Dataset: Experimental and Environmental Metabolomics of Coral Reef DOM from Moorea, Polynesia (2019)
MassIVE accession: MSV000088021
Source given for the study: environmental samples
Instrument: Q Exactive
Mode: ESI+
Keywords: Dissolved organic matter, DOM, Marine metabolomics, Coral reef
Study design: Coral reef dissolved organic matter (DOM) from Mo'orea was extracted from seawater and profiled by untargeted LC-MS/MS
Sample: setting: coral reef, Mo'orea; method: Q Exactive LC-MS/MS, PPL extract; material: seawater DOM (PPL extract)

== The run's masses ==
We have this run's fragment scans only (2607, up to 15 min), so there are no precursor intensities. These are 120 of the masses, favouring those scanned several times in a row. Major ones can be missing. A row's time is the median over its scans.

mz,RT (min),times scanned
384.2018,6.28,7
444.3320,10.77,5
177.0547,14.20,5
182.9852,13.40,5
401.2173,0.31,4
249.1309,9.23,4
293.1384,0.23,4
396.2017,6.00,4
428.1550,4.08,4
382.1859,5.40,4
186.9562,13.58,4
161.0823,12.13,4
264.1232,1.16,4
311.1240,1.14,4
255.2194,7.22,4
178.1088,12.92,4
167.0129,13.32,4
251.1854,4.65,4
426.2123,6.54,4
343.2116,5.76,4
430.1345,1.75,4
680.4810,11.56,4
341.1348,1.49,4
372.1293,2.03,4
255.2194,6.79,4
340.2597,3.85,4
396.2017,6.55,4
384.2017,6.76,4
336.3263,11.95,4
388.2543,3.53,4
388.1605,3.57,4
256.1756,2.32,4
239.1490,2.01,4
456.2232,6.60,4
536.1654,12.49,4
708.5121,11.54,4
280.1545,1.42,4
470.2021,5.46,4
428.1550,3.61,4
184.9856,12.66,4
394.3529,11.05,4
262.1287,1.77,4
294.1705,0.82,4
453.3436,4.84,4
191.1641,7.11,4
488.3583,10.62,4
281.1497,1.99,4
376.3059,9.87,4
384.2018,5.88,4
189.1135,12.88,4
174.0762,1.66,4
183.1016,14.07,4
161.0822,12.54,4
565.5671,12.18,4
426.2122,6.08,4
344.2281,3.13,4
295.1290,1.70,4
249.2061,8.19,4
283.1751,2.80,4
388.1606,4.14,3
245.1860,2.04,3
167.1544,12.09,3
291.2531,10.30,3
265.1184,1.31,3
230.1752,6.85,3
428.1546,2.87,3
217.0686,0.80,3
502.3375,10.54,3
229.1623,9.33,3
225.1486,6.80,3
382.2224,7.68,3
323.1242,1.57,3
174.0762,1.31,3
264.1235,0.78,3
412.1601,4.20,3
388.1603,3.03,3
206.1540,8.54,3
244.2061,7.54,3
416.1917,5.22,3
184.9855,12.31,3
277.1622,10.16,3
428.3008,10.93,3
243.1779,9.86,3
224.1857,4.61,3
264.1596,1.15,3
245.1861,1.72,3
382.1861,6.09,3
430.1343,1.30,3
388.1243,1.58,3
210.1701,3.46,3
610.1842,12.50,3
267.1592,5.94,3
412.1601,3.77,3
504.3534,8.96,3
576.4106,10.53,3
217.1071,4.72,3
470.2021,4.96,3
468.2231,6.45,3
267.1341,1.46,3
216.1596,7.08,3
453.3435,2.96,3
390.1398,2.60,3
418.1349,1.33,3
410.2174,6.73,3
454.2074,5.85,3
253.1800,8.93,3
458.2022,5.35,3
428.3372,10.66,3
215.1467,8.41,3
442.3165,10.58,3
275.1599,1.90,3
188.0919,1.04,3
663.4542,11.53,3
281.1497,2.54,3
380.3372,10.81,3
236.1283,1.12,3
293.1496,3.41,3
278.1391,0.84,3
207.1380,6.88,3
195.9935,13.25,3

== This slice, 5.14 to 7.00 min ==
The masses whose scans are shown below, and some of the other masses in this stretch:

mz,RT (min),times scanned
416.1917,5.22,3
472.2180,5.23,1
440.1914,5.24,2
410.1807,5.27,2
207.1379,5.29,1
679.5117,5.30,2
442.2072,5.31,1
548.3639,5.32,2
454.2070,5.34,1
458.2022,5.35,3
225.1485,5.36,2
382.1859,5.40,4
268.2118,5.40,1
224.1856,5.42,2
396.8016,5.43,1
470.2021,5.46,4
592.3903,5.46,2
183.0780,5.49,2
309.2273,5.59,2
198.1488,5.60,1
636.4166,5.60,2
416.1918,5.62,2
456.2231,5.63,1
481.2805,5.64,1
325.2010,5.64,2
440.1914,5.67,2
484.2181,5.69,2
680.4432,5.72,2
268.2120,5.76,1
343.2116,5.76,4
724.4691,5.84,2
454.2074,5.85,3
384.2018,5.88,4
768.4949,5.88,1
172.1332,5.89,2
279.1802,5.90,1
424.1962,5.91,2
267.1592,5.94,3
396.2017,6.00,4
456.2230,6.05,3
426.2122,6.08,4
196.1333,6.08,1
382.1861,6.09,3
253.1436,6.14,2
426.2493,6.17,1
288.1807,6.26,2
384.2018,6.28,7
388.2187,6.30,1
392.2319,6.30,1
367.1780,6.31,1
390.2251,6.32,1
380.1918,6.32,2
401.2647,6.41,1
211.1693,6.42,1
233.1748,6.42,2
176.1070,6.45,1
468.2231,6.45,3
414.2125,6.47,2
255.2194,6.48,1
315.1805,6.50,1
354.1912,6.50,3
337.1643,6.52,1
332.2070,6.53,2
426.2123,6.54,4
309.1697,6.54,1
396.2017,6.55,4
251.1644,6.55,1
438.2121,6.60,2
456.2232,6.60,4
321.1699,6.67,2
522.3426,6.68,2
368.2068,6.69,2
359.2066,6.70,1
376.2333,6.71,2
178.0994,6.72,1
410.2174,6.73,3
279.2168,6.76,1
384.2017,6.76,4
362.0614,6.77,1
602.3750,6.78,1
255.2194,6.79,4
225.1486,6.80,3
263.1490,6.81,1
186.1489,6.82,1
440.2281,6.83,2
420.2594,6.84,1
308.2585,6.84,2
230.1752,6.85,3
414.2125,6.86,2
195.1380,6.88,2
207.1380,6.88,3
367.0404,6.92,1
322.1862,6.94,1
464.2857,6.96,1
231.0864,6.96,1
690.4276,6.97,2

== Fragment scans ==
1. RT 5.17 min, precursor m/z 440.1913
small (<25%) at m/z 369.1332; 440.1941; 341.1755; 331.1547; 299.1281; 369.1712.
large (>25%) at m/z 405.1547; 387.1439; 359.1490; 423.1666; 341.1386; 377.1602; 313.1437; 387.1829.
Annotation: Likely formula C21H26O9 ([M+NH4]+, ion C21H30NO9+). Confidence 0.98.
Peak formulas, by exact mass: 299.1281 C18H19O4+ | 313.1437 C19H21O4+ | 331.1547 C19H23O5+ | 341.1386 C20H21O5+ | 359.1490 C20H23O6+ | 369.1332 C21H21O6+ | 377.1602 C20H25O7+ loss of CH5NO2 | 387.1439 C21H23O7+ loss of 2 H2O + NH3 | 405.1547 C21H25O8+ loss of H2O + NH3 | 440.1941 C21H30NO9+ precursor

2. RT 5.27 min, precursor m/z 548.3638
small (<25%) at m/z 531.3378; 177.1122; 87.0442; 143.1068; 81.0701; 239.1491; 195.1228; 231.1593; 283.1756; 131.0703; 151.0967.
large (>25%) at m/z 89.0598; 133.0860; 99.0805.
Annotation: Likely formula C24H50O12 ([M+NH4]+, ion C24H54NO12+). Confidence 0.99. Likely class: Organooxygen compounds.
Peak formulas, by exact mass: 81.0701 C6H9+ | 87.0442 C4H7O2+ | 89.0598 C4H9O2+ | 99.0805 C6H11O+ | 133.0860 C6H13O3+ | 143.1068 C8H15O2+ | 177.1122 C8H17O4+ | 195.1228 C8H19O5+ | 231.1593 C12H23O4+ | 239.1491 C10H23O6+ | 283.1756 C12H27O7+ | 531.3378 C24H51O12+ loss of NH3

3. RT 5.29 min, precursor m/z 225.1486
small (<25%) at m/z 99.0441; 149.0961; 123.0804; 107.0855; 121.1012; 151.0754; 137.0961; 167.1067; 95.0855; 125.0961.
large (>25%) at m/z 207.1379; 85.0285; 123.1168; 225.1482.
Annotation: Likely formula C13H20O3 ([M+H]+, ion C13H21O3+). Confidence 0.95.
Peak formulas, by exact mass: 85.0285 C4H5O2+ | 95.0855 C7H11+ | 99.0441 C5H7O2+ | 107.0855 C8H11+ | 121.1012 C9H13+ | 123.0804 C8H11O+ | 123.1168 C9H15+ | 125.0961 C8H13O+ | 137.0961 C9H13O+ loss of C4H8O2 | 149.0961 C10H13O+ loss of C3H8O2 | 151.0754 C9H11O2+ loss of C4H10O | 167.1067 C10H15O2+ loss of C3H6O | 207.1379 C13H19O2+ loss of H2O | 225.1482 C13H21O3+ precursor

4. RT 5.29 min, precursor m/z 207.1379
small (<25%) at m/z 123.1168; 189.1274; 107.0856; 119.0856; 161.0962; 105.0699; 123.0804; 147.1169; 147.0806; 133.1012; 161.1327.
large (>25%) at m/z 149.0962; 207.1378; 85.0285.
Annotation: Comes out with scan 3, and together they fit one molecule, C13H20O3, as [M+H]+ there and [M+H-H2O]+ here. The ion is then C13H19O2+.
Peak formulas, by exact mass: 85.0285 C4H5O2+ | 105.0699 C8H9+ | 107.0856 C8H11+ | 119.0856 C9H11+ loss of C4H8O2 | 123.0804 C8H11O+ loss of C5H8O | 123.1168 C9H15+ loss of C4H4O2 | 133.1012 C10H13+ loss of C3H6O2 | 147.0806 C10H11O+ loss of C3H8O | 147.1169 C11H15+ loss of C2H4O2 | 149.0962 C10H13O+ loss of C3H6O | 161.0962 C11H13O+ loss of C2H6O | 161.1327 C12H17+ loss of CH2O2 | 189.1274 C13H17O+ loss of H2O | 207.1378 C13H19O2+ precursor

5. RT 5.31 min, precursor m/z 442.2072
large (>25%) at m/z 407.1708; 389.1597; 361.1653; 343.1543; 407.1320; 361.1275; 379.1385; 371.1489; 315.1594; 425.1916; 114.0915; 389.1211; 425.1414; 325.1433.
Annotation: The ion is C21H32NO9+. Confidence 1.00.
Peak formulas, by exact mass: 315.1594 C19H23O4+ | 325.1433 C20H21O4+ | 343.1543 C20H23O5+ | 361.1275 C19H21O7+ | 361.1653 C20H25O6+ | 371.1489 C21H23O6+ | 379.1385 C19H23O8+ | 389.1597 C21H25O7+ loss of 2 H2O + NH3 | 407.1708 C21H27O8+ loss of H2O + NH3

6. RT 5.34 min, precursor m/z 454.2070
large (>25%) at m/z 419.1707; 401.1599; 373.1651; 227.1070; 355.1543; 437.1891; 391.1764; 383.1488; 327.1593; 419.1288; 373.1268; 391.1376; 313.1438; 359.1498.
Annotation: Likely formula C22H28O9 ([M+NH4]+, ion C22H32NO9+). Confidence 0.95. Likely class: Prenol lipids.
Peak formulas, by exact mass: 227.1070 C15H15O2+ | 313.1438 C19H21O4+ | 327.1593 C20H23O4+ | 355.1543 C21H23O5+ | 359.1498 C20H23O6+ | 373.1651 C21H25O6+ | 383.1488 C22H23O6+ | 391.1764 C21H27O7+ loss of CH5NO2 | 401.1599 C22H25O7+ loss of 2 H2O + NH3 | 419.1707 C22H27O8+ loss of H2O + NH3

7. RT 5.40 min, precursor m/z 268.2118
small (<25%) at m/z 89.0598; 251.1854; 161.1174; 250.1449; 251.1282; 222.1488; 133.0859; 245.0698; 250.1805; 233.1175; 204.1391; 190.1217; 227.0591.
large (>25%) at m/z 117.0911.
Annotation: Likely formula C12H26O5 ([M+NH4]+, ion C12H30NO5+). Confidence 0.98. Likely class: Organooxygen compounds.
Ranked candidates for C12H26O5 [M+NH4]+: 3,6,9,12,15-Pentaoxaheptadecane, CCOCCOCCOCCOCCOCC, p=0.27 | not listed, p=0.73
Peak formulas, by exact mass: 89.0598 C4H9O2+ | 117.0911 C6H13O2+ | 133.0859 C6H13O3+ | 251.1854 C12H27O5+ loss of NH3

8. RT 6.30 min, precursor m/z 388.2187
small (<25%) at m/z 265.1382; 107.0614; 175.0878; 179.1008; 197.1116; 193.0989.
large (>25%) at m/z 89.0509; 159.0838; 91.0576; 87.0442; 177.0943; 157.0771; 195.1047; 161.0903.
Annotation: Small ions: 87.0442 C4H7O2+. No confident formula. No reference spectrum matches.

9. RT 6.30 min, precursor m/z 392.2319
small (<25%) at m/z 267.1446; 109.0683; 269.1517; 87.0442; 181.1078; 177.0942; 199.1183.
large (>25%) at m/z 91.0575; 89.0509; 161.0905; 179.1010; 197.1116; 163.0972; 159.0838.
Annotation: Small ions: 87.0442 C4H7O2+. No confident formula. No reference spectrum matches.

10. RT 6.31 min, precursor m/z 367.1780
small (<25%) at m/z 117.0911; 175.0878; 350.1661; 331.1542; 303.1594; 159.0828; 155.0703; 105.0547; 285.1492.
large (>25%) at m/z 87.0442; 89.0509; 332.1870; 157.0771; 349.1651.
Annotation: Tentative composition C19H27O7+. Confidence 0.74.
Peak formulas, by exact mass: 87.0442 C4H7O2+ | 105.0547 C4H9O3+ | 117.0911 C6H13O2+ | 155.0703 C8H11O3+ | 285.1492 C18H21O3+ | 303.1594 C18H23O4+ loss of CH2O2 + H2O | 331.1542 C19H23O5+ loss of 2 H2O | 349.1651 C19H25O6+ loss of H2O

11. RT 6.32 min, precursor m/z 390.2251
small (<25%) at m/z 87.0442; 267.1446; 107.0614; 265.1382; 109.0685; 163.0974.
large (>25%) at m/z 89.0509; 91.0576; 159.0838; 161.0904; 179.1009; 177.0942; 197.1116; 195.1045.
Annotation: Tentative composition C20H33NNaO5+. Another ion of the same compound would help confirm this. Much of the strong signal is not assigned to this ion.

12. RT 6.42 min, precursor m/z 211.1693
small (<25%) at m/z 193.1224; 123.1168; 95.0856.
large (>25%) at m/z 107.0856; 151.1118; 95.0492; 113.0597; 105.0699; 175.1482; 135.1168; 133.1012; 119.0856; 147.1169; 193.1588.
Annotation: Mass differences fit H2O to 193.1588, 2 H2O to 175.1482. Small ions: 151.1118 C10H15O+, 135.1168 C10H15+, 123.1168 C9H15+, 113.0597 C6H9O2+, 107.0856 C8H11+, 95.0856 C7H11+, 95.0492 C6H7O+. No confident formula. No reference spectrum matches.

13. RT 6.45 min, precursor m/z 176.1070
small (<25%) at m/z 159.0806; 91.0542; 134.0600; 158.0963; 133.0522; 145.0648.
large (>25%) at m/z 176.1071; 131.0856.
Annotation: The ion is C11H14NO+. Confidence 1.00.
Peak formulas, by exact mass: 91.0542 C7H7+ loss of C4H7NO | 131.0856 C10H11+ loss of CH3NO | 134.0600 C8H8NO+ loss of C3H6 | 158.0963 C11H12N+ loss of H2O | 159.0806 C11H11O+ loss of NH3 | 176.1071 C11H14NO+ precursor

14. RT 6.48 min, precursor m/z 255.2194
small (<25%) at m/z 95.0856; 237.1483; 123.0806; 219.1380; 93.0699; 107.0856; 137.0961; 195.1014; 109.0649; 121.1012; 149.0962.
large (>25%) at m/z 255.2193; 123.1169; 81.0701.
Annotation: No confident formula. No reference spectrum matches.

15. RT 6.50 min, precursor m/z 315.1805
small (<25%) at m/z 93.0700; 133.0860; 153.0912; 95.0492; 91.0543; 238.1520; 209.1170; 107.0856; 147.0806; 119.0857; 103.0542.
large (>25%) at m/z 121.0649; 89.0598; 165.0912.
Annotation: Tentatively 2-[2-[2-[2-(2-phenoxyethoxy)ethoxy]ethoxy]ethoxy]ethanol, OCCOCCOCCOCCOCCOc1ccccc1 or a related isomer (C16H26O6, [M+H]+). Confidence 0.51.
Ranked candidates for C16H26O6 [M+H]+: 2-[2-[2-[2-(2-phenoxyethoxy)ethoxy]ethoxy]ethoxy]ethanol, OCCOCCOCCOCCOCCOc1ccccc1, p=0.37 | 2,5,8,11,14,17-hexaoxabicyclo[16.4.0]docosa-19,21-diene, C1=CC2OCCOCCOCCOCCOCCOC2C=C1, p=0.03 | not listed, p=0.60
Peak formulas, by exact mass: 89.0598 C4H9O2+ | 91.0543 C7H7+ | 93.0700 C7H9+ | 95.0492 C6H7O+ | 107.0856 C8H11+ | 119.0857 C9H11+ | 121.0649 C8H9O+ | 133.0860 C6H13O3+ | 147.0806 C10H11O+ | 153.0912 C9H13O2+ | 165.0912 C10H13O2+ | 209.1170 C12H17O3+

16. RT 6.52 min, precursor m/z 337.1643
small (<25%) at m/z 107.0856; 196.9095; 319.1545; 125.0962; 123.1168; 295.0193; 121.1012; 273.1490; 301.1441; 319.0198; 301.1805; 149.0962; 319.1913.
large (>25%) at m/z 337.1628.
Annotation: Mass differences fit H2O to 319.1545, 2 H2O to 301.1441, CH2O2 + H2O to 273.1490. Small ions: 149.0962 C10H13O+, 125.0962 C8H13O+, 123.1168 C9H15+, 121.1012 C9H13+, 107.0856 C8H11+. No confident formula. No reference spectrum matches.

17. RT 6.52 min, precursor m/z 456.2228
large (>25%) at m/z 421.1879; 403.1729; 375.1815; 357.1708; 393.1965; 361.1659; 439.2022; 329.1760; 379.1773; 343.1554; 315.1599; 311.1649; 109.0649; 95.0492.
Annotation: Likely formula C22H30O9 ([M+NH4]+, ion C22H34NO9+). Confidence 0.96.
Peak formulas, by exact mass: 95.0492 C6H7O+ | 109.0649 C7H9O+ | 311.1649 C20H23O3+ | 315.1599 C19H23O4+ | 357.1708 C21H25O5+ | 375.1815 C21H27O6+

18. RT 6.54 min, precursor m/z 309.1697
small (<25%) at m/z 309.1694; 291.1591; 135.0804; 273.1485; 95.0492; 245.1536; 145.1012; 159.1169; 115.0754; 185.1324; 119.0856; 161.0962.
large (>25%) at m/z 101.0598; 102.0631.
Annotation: Likely formula C17H24O5 ([M+H]+, ion C17H25O5+). Confidence 0.80.
Peak formulas, by exact mass: 95.0492 C6H7O+ | 101.0598 C5H9O2+ | 135.0804 C9H11O+ | 145.1012 C11H13+ | 245.1536 C16H21O2+ loss of CH2O2 + H2O | 273.1485 C17H21O3+ loss of 2 H2O | 291.1591 C17H23O4+ loss of H2O | 309.1694 C17H25O5+ precursor

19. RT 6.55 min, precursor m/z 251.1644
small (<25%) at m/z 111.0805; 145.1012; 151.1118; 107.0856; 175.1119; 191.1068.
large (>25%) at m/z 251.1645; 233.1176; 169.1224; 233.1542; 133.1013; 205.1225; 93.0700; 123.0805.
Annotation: Likely formula C15H22O3 ([M+H]+, ion C15H23O3+). Confidence 0.83.
Peak formulas, by exact mass: 93.0700 C7H9+ | 107.0856 C8H11+ | 111.0805 C7H11O+ | 123.0805 C8H11O+ | 133.1013 C10H13+ | 145.1012 C11H13+ | 151.1118 C10H15O+ | 169.1224 C10H17O2+ loss of C5H6O | 175.1119 C12H15O+ loss of C3H8O2 | 191.1068 C12H15O2+ loss of C3H8O | 205.1225 C13H17O2+ loss of C2H6O | 233.1542 C15H21O2+ loss of H2O | 251.1645 C15H23O3+ precursor

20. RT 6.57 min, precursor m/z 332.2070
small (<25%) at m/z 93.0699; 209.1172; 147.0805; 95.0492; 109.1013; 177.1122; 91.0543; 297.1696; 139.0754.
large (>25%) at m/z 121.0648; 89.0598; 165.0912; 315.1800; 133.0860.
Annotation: Appears at about the same time as scan 15, and the two masses fit one molecule, C16H26O6, as [M+H]+ there and [M+NH4]+ here. Likely 2-[2-[2-[2-(2-phenoxyethoxy)ethoxy]ethoxy]ethoxy]ethanol, OCCOCCOCCOCCOCCOc1ccccc1 (C16H26O6, [M+NH4]+). Confidence 0.75. Likely class: Phenol ethers.
Ranked candidates for C16H26O6 [M+NH4]+: 2-[2-[2-[2-(2-phenoxyethoxy)ethoxy]ethoxy]ethoxy]ethanol, OCCOCCOCCOCCOCCOc1ccccc1, p=0.75 | not listed, p=0.25
Peak formulas, by exact mass: 89.0598 C4H9O2+ from *CCOCCO | 91.0543 C7H7+ | 93.0699 C7H9+ | 95.0492 C6H7O+ from *Oc1ccccc1 | 109.1013 C8H13+ | 121.0648 C8H9O+ from *CCOc1ccccc1 | 133.0860 C6H13O3+ from *CCOCCOCCO | 147.0805 C10H11O+ | 165.0912 C10H13O2+ from *CCOCCOc1ccccc1 | 177.1122 C8H17O4+ from *CCOCCOCCOCCO | 315.1800 C16H27O6+ loss of NH3

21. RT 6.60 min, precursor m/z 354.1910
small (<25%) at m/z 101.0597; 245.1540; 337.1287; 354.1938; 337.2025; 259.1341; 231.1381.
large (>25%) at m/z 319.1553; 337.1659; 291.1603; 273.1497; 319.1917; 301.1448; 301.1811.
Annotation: Likely formula C18H24O6 ([M+NH4]+, ion C18H28NO6+).

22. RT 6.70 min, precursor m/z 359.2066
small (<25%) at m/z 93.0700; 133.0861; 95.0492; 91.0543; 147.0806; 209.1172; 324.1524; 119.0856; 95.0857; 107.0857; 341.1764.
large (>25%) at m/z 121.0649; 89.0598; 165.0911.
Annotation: Tentatively OCCOCCOCCOCCOCCOCCOc1ccccc1 (C18H30O7, [M+H]+). Confidence 0.64. Likely class: Phenol ethers.
Ranked candidates for C18H30O7 [M+H]+: OCCOCCOCCOCCOCCOCCOc1ccccc1, p=0.64 | not listed, p=0.36
Peak formulas, by exact mass: 89.0598 C4H9O2+ | 91.0543 C7H7+ | 93.0700 C7H9+ | 95.0492 C6H7O+ | 95.0857 C7H11+ | 107.0857 C8H11+ | 119.0856 C9H11+ | 121.0649 C8H9O+ | 133.0861 C6H13O3+ | 147.0806 C10H11O+ | 165.0911 C10H13O2+ | 209.1172 C12H17O3+

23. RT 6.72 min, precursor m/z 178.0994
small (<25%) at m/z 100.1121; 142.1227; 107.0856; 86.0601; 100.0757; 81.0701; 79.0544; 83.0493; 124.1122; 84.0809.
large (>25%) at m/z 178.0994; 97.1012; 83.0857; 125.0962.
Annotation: Tentatively 8-chlorooctanamide, NC(=O)CCCCCCCCl (C8H16ClNO, [M+H]+). Confidence 0.64. Likely class: Fatty Acyls.
Ranked candidates for C8H16ClNO [M+H]+: 8-chlorooctanamide, NC(=O)CCCCCCCCl, p=0.64 | not listed, p=0.36
Peak formulas, by exact mass: 79.0544 C6H7+ | 81.0701 C6H9+ | 83.0857 C6H11+ loss of C2H6ClNO | 86.0601 C4H8NO+ loss of C4H9Cl | 97.1012 C7H13+ loss of CH4ClNO | 100.0757 C5H10NO+ loss of C3H7Cl | 100.1121 C6H14N+ loss of C2H3ClO | 142.1227 C8H16NO+ loss of HCl | 178.0994 C8H17ClNO+ precursor

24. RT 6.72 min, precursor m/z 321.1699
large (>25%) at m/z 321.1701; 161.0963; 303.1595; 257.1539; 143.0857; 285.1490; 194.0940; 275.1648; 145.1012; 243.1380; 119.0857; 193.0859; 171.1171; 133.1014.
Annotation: Likely formula C18H24O5 ([M+H]+, ion C18H25O5+). Confidence 0.87.
Peak formulas, by exact mass: 119.0857 C9H11+ | 133.1014 C10H13+ | 143.0857 C11H11+ | 145.1012 C11H13+ | 161.0963 C11H13O+ | 171.1171 C13H15+ | 193.0859 C11H13O3+ | 194.0940 C11H14O3+• | 243.1380 C16H19O2+ loss of C2H6O3 | 257.1539 C17H21O2+ loss of CH2O2 + H2O | 275.1648 C17H23O3+ loss of CH2O2 | 285.1490 C18H21O3+ loss of 2 H2O | 303.1595 C18H23O4+ loss of H2O | 321.1701 C18H25O5+ precursor

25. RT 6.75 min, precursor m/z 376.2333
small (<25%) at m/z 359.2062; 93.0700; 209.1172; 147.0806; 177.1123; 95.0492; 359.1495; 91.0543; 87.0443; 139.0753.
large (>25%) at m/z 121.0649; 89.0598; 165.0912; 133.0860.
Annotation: Appears at about the same time as scan 22, and the two masses fit one molecule, C18H30O7, as [M+H]+ there and [M+NH4]+ here. Likely OCCOCCOCCOCCOCCOCCOc1ccccc1 (C18H30O7, [M+NH4]+). Confidence 0.77. Likely class: Phenol ethers.
Ranked candidates for C18H30O7 [M+NH4]+: OCCOCCOCCOCCOCCOCCOc1ccccc1, p=0.77 | not listed, p=0.23
Peak formulas, by exact mass: 87.0443 C4H7O2+ | 89.0598 C4H9O2+ from *CCOCCO | 91.0543 C7H7+ | 93.0700 C7H9+ | 95.0492 C6H7O+ from *Oc1ccccc1 | 121.0649 C8H9O+ from *CCOc1ccccc1 | 133.0860 C6H13O3+ from *CCOCCOCCO | 147.0806 C10H11O+ | 165.0912 C10H13O2+ from *CCOCCOc1ccccc1 | 177.1123 C8H17O4+ from *CCOCCOCCOCCO | 359.2062 C18H31O7+ loss of NH3

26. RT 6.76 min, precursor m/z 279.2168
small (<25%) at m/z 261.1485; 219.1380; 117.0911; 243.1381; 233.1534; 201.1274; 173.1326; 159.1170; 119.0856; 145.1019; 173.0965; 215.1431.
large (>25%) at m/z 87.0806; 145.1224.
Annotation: Tentatively CCOCC(C)OCC(C)OCC(C)OCC(C)O or a related isomer (C14H30O5, [M+H]+). Confidence 0.50. Likely class: Organooxygen compounds.
Ranked candidates for C14H30O5 [M+H]+: CCOCC(C)OCC(C)OCC(C)OCC(C)O, p=0.37 | 2-[2-[2-(2-ethoxypropoxy)propoxy]propoxy]propan-1-ol, CCOC(C)COC(C)COC(C)COC(C)CO, p=0.11 | not listed, p=0.52
Peak formulas, by exact mass: 87.0806 C5H11O+ | 117.0911 C6H13O2+ | 119.0856 C9H11+ | 145.1019 C11H13+ | 145.1224 C8H17O2+

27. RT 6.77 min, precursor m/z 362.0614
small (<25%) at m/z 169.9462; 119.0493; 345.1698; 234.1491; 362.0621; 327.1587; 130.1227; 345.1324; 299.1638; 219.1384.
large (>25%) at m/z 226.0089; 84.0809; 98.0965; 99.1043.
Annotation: Small ions: 98.0965 C6H12N+, 84.0809 C5H10N+. Commonly read as 84.0809 (lysine or pipecolate immonium), though other structures fit. Formula candidates: C18H17ClNO3S+, score 0.33. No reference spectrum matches.

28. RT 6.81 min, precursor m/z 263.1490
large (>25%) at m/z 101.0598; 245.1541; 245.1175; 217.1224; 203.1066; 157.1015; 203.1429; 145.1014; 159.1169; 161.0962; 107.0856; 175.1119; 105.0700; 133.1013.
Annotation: Likely formula C12H22O6 ([M+H]+, ion C12H23O6+). A better scan would help confirm this. Confidence 0.75.
Peak formulas, by exact mass: 101.0598 C5H9O2+ | 105.0700 C8H9+ | 107.0856 C8H11+ | 133.1013 C10H13+ | 145.1014 C11H13+ | 161.0962 C11H13O+

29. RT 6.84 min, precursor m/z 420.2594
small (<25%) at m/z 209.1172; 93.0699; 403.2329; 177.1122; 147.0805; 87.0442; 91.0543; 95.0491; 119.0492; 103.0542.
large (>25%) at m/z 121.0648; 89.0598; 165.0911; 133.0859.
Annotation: Likely OCCOCCOCCOCCOCCOCCOCCOc1ccccc1 (C20H34O8, [M+NH4]+). Confidence 0.78. Likely class: Phenol ethers.
Ranked candidates for C20H34O8 [M+NH4]+: OCCOCCOCCOCCOCCOCCOCCOc1ccccc1, p=0.78 | not listed, p=0.22
Peak formulas, by exact mass: 87.0442 C4H7O2+ | 89.0598 C4H9O2+ from *CCOCCO | 91.0543 C7H7+ | 93.0699 C7H9+ | 95.0491 C6H7O+ from *Oc1ccccc1 | 121.0648 C8H9O+ from *CCOc1ccccc1 | 133.0859 C6H13O3+ from *CCOCCOCCO | 147.0805 C10H11O+ | 165.0911 C10H13O2+ from *CCOCCOc1ccccc1 | 177.1122 C8H17O4+ from *CCOCCOCCOCCO | 209.1172 C12H17O3+ from *CCOCCOCCOc1ccccc1 | 403.2329 C20H35O8+ loss of NH3

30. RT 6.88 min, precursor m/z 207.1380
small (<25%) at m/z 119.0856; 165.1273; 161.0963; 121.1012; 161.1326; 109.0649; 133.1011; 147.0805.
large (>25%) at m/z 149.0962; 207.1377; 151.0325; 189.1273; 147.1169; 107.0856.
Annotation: Likely formula C13H18O2 ([M+H]+, ion C13H19O2+). Confidence 0.78.
Ranked candidates for C13H18O2 [M+H]+: 4-Oxo-b-ionone, CC(=O)C=CC1=C(C)C(=O)CCC1(C)C, p=0.07 | CC1=CCC2(O1)C(C)=CC(=O)CC2(C)C, p=0.06 | 3,5,5-trimethyl-4-[(E)-3-oxobut-1-enyl]cyclohex-3-en-1-one, CC(=O)C=CC1=C(C)CC(=O)CC1(C)C, p=0.05 | not listed, p=0.82
Peak formulas, by exact mass: 107.0856 C8H11+ | 109.0649 C7H9O+ loss of C6H10O | 119.0856 C9H11+ loss of C4H8O2 | 121.1012 C9H13+ loss of C4H6O2 | 133.1011 C10H13+ loss of C3H6O2 | 147.0805 C10H11O+ loss of C3H8O | 147.1169 C11H15+ loss of C2H4O2 | 149.0962 C10H13O+ loss of C3H6O | 161.0963 C11H13O+ loss of C2H6O | 161.1326 C12H17+ loss of CH2O2 | 165.1273 C11H17O+ loss of C2H2O | 189.1273 C13H17O+ loss of H2O | 207.1377 C13H19O2+ precursor

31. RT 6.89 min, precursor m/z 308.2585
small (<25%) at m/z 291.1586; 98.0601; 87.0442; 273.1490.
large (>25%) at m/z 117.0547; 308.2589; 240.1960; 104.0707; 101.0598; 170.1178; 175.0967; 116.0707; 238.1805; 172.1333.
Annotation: The ion is C19H34NO2+. A better scan would help confirm this. Confidence 0.98.
Peak formulas, by exact mass: 87.0442 C4H7O2+ | 98.0601 C5H8NO+ | 101.0598 C5H9O2+ | 104.0707 C4H10NO2+ | 116.0707 C5H10NO2+ | 170.1178 C9H16NO2+ | 172.1333 C9H18NO2+ | 238.1805 C14H24NO2+ loss of C5H10 | 240.1960 C14H26NO2+ loss of C5H8 | 308.2589 C19H34NO2+ precursor

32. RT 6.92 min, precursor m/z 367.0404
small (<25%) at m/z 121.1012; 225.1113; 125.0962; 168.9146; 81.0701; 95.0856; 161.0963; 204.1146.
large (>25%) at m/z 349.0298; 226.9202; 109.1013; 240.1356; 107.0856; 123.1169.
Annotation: Mass differences fit H2O to 349.0298. Small ions: 125.0962 C8H13O+, 123.1169 C9H15+, 121.1012 C9H13+, 109.1013 C8H13+, 107.0856 C8H11+, 95.0856 C7H11+, 81.0701 C6H9+. Formula candidates: C14H16BrN4O3+, score 0.17. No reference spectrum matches.

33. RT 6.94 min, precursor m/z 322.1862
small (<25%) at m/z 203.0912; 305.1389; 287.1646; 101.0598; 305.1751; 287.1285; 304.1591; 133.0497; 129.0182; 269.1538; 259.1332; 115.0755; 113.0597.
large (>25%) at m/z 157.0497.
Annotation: Likely formula C14H24O7 ([M+NH4]+, ion C14H28NO7+). Confidence 0.90.
Peak formulas, by exact mass: 101.0598 C5H9O2+ | 113.0597 C6H9O2+ | 115.0755 C6H11O2+ | 129.0182 C5H5O4+ | 133.0497 C5H9O4+ | 157.0497 C7H9O4+ | 203.0912 C9H15O5+

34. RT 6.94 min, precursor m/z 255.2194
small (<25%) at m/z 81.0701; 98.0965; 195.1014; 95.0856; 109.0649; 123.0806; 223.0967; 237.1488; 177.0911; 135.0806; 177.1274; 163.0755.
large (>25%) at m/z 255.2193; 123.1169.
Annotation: Small ions: 98.0965 C6H12N+. No confident formula. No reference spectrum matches.

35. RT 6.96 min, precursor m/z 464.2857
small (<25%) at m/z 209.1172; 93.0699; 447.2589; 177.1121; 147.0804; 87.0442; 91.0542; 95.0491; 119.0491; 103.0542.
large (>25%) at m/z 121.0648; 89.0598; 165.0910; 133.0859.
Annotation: Tentatively OCCOCCOCCOCCOCCOCCOCCOCCOc1ccccc1 (C22H38O9, [M+NH4]+). Confidence 0.68. Likely class: Phenol ethers.
Ranked candidates for C22H38O9 [M+NH4]+: OCCOCCOCCOCCOCCOCCOCCOCCOc1ccccc1, p=0.68 | not listed, p=0.32
Peak formulas, by exact mass: 87.0442 C4H7O2+ | 89.0598 C4H9O2+ | 91.0542 C7H7+ | 93.0699 C7H9+ | 95.0491 C6H7O+ | 121.0648 C8H9O+ | 133.0859 C6H13O3+ | 147.0804 C10H11O+ | 165.0910 C10H13O2+ | 177.1121 C8H17O4+ | 209.1172 C12H17O3+ | 447.2589 C22H39O9+ loss of NH3

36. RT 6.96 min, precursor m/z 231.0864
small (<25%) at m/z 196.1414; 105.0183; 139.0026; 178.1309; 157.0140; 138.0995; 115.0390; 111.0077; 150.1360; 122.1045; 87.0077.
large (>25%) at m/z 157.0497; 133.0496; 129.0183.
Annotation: Likely formula C10H14O6 ([M+H]+, ion C10H15O6+). Confidence 0.75.
Ranked candidates: 5-ethoxy-3-ethoxycarbonyl-3-hydroxy-5-oxopentanoic acid, CCOC(=O)CC(O)(CC(=O)O)C(=O)OCC as [M+H-H2O]+, p=0.07 | CCOC(=O)CC(=O)CC(=O)C(=O)OCC as [M+H]+ (in silico), p=0.06 | CCOC(=O)CC(O)(CC(=O)OCC)C(=O)O as [M+H-H2O]+, p=0.05 | not listed, p=0.82
Peak formulas, by exact mass: 87.0077 C3H3O3+ | 105.0183 C3H5O4+ | 111.0077 C5H3O3+ | 115.0390 C5H7O3+ | 129.0183 C5H5O4+ | 133.0496 C5H9O4+ loss of C5H6O2 | 157.0140 C6H5O5+ loss of C4H10O | 157.0497 C7H9O4+ loss of C3H6O2

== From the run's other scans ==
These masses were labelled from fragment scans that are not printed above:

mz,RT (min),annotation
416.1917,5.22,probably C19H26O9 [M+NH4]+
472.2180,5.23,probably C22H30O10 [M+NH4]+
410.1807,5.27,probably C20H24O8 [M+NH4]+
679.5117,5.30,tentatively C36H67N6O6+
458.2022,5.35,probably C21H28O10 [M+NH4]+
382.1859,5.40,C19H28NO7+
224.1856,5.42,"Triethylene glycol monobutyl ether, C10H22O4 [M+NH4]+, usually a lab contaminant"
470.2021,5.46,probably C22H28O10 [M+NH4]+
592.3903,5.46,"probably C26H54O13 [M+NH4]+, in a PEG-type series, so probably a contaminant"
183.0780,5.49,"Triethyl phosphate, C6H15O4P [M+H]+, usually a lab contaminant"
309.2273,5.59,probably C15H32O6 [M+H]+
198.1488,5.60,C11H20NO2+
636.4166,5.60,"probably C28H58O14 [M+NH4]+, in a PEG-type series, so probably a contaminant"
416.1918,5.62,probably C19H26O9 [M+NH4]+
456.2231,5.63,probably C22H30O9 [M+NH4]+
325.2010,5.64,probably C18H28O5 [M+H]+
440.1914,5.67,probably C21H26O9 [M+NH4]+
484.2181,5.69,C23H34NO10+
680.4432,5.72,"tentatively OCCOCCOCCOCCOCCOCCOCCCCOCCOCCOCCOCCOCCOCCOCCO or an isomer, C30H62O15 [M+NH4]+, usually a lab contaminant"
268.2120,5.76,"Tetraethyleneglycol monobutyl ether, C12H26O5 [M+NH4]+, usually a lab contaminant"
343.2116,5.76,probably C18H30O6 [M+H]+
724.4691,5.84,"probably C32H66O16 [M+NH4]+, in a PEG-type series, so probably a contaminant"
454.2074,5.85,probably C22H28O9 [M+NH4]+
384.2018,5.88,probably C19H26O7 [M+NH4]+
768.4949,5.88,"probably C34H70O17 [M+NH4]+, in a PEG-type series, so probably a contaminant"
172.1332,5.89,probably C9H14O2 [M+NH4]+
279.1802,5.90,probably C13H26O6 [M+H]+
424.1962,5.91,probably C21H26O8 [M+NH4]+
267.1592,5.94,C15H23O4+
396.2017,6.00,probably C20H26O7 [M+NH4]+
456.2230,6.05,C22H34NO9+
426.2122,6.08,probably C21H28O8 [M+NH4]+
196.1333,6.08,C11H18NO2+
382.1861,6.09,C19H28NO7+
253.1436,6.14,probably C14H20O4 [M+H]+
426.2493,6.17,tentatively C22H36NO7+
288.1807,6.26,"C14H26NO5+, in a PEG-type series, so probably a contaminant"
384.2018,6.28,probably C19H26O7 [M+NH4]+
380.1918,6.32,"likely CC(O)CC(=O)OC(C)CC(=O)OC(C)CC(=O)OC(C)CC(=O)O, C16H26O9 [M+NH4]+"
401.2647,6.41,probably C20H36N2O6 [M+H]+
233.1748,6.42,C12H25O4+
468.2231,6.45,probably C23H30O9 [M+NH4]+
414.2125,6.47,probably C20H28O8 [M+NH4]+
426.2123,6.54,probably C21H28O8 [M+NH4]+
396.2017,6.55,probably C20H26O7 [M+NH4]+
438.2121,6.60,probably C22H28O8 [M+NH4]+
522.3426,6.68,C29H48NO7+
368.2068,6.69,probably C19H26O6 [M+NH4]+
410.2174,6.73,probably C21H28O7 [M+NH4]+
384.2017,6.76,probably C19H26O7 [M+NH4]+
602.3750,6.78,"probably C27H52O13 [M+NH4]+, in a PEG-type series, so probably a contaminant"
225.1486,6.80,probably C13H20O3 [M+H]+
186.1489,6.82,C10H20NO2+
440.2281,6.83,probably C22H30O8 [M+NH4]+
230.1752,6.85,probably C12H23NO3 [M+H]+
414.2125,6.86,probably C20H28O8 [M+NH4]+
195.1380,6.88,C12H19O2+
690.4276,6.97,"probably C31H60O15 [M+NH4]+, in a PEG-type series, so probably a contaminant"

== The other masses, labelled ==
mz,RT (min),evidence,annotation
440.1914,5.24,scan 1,probably C21H26O9 [M+NH4]+
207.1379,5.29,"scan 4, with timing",probably [M+H-H2O]+ of the molecule that gives 225.1485 (C13H20O3)
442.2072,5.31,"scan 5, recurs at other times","C21H32NO9+ (perhaps background, or a peak's tail)"
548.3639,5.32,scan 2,"probably C24H50O12 [M+NH4]+, in a PEG-type series, so probably a contaminant"
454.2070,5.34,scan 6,probably C22H28O9 [M+NH4]+
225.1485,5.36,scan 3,probably C13H20O3 [M+H]+
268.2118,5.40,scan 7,probably C12H26O5 [M+NH4]+
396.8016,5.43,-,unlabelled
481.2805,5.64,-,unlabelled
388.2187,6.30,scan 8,unlabelled
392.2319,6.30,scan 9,unlabelled
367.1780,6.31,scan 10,tentatively C19H27O7+
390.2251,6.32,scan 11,tentatively C20H33NNaO5+ (the spectrum may be mixed)
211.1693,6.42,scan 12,unlabelled
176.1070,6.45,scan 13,C11H14NO+
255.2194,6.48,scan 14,unlabelled
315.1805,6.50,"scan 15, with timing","probably [M+H]+ of the molecule that gives 332.2070 (C16H26O6), usually a lab contaminant"
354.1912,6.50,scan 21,probably C18H24O6 [M+NH4]+
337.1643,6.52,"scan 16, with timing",probably [M+H]+ of the molecule that gives 354.1912 (C18H24O6)
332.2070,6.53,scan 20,"likely 2-[2-[2-[2-(2-phenoxyethoxy)ethoxy]ethoxy]ethoxy]ethanol, C16H26O6 [M+NH4]+, usually a lab contaminant"
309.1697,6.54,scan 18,probably C17H24O5 [M+H]+
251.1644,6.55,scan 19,probably C15H22O3 [M+H]+
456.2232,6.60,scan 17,probably C22H30O9 [M+NH4]+
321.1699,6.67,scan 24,probably C18H24O5 [M+H]+
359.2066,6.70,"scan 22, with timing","probably [M+H]+ of the molecule that gives 376.2333 (likely OCCOCCOCCOCCOCCOCCOc1ccccc1), usually a lab contaminant"
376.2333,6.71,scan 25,"likely OCCOCCOCCOCCOCCOCCOc1ccccc1, C18H30O7 [M+NH4]+, usually a lab contaminant"
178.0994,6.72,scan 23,"tentatively 8-chlorooctanamide, C8H16ClNO [M+H]+"
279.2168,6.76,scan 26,"tentatively CCOCC(C)OCC(C)OCC(C)OCC(C)O or an isomer, C14H30O5 [M+H]+, usually a lab contaminant"
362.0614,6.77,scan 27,unlabelled
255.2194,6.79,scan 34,unlabelled
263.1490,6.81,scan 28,probably C12H22O6 [M+H]+
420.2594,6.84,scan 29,"likely OCCOCCOCCOCCOCCOCCOCCOc1ccccc1, C20H34O8 [M+NH4]+, usually a lab contaminant"
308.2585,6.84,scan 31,probably C19H34NO2+
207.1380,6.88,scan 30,probably C13H18O2 [M+H]+
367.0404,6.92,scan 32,unlabelled
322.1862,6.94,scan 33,probably C14H24O7 [M+NH4]+
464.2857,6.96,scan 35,"tentatively OCCOCCOCCOCCOCCOCCOCCOCCOc1ccccc1, C22H38O9 [M+NH4]+, usually a lab contaminant"
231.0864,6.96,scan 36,probably C10H14O6 [M+H]+

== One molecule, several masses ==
- At 5.36 min, 2 masses probably come from one molecule, C13H20O3: 225.1485 [M+H]+ and 207.1379 [M+H-H2O]+.
- At 6.50 min, 2 masses probably come from one molecule, C18H24O6: 354.1912 [M+NH4]+ and 337.1643 [M+H]+.
- At 6.53 min, 2 masses probably come from one molecule, likely 2-[2-[2-[2-(2-phenoxyethoxy)ethoxy]ethoxy]ethoxy]ethanol (C16H26O6), usually a lab contaminant: 332.2070 [M+NH4]+ and 315.1805 [M+H]+.
- At 6.71 min, 2 masses probably come from one molecule, likely OCCOCCOCCOCCOCCOCCOc1ccccc1 (C18H30O7), usually a lab contaminant: 376.2333 [M+NH4]+ and 359.2066 [M+H]+.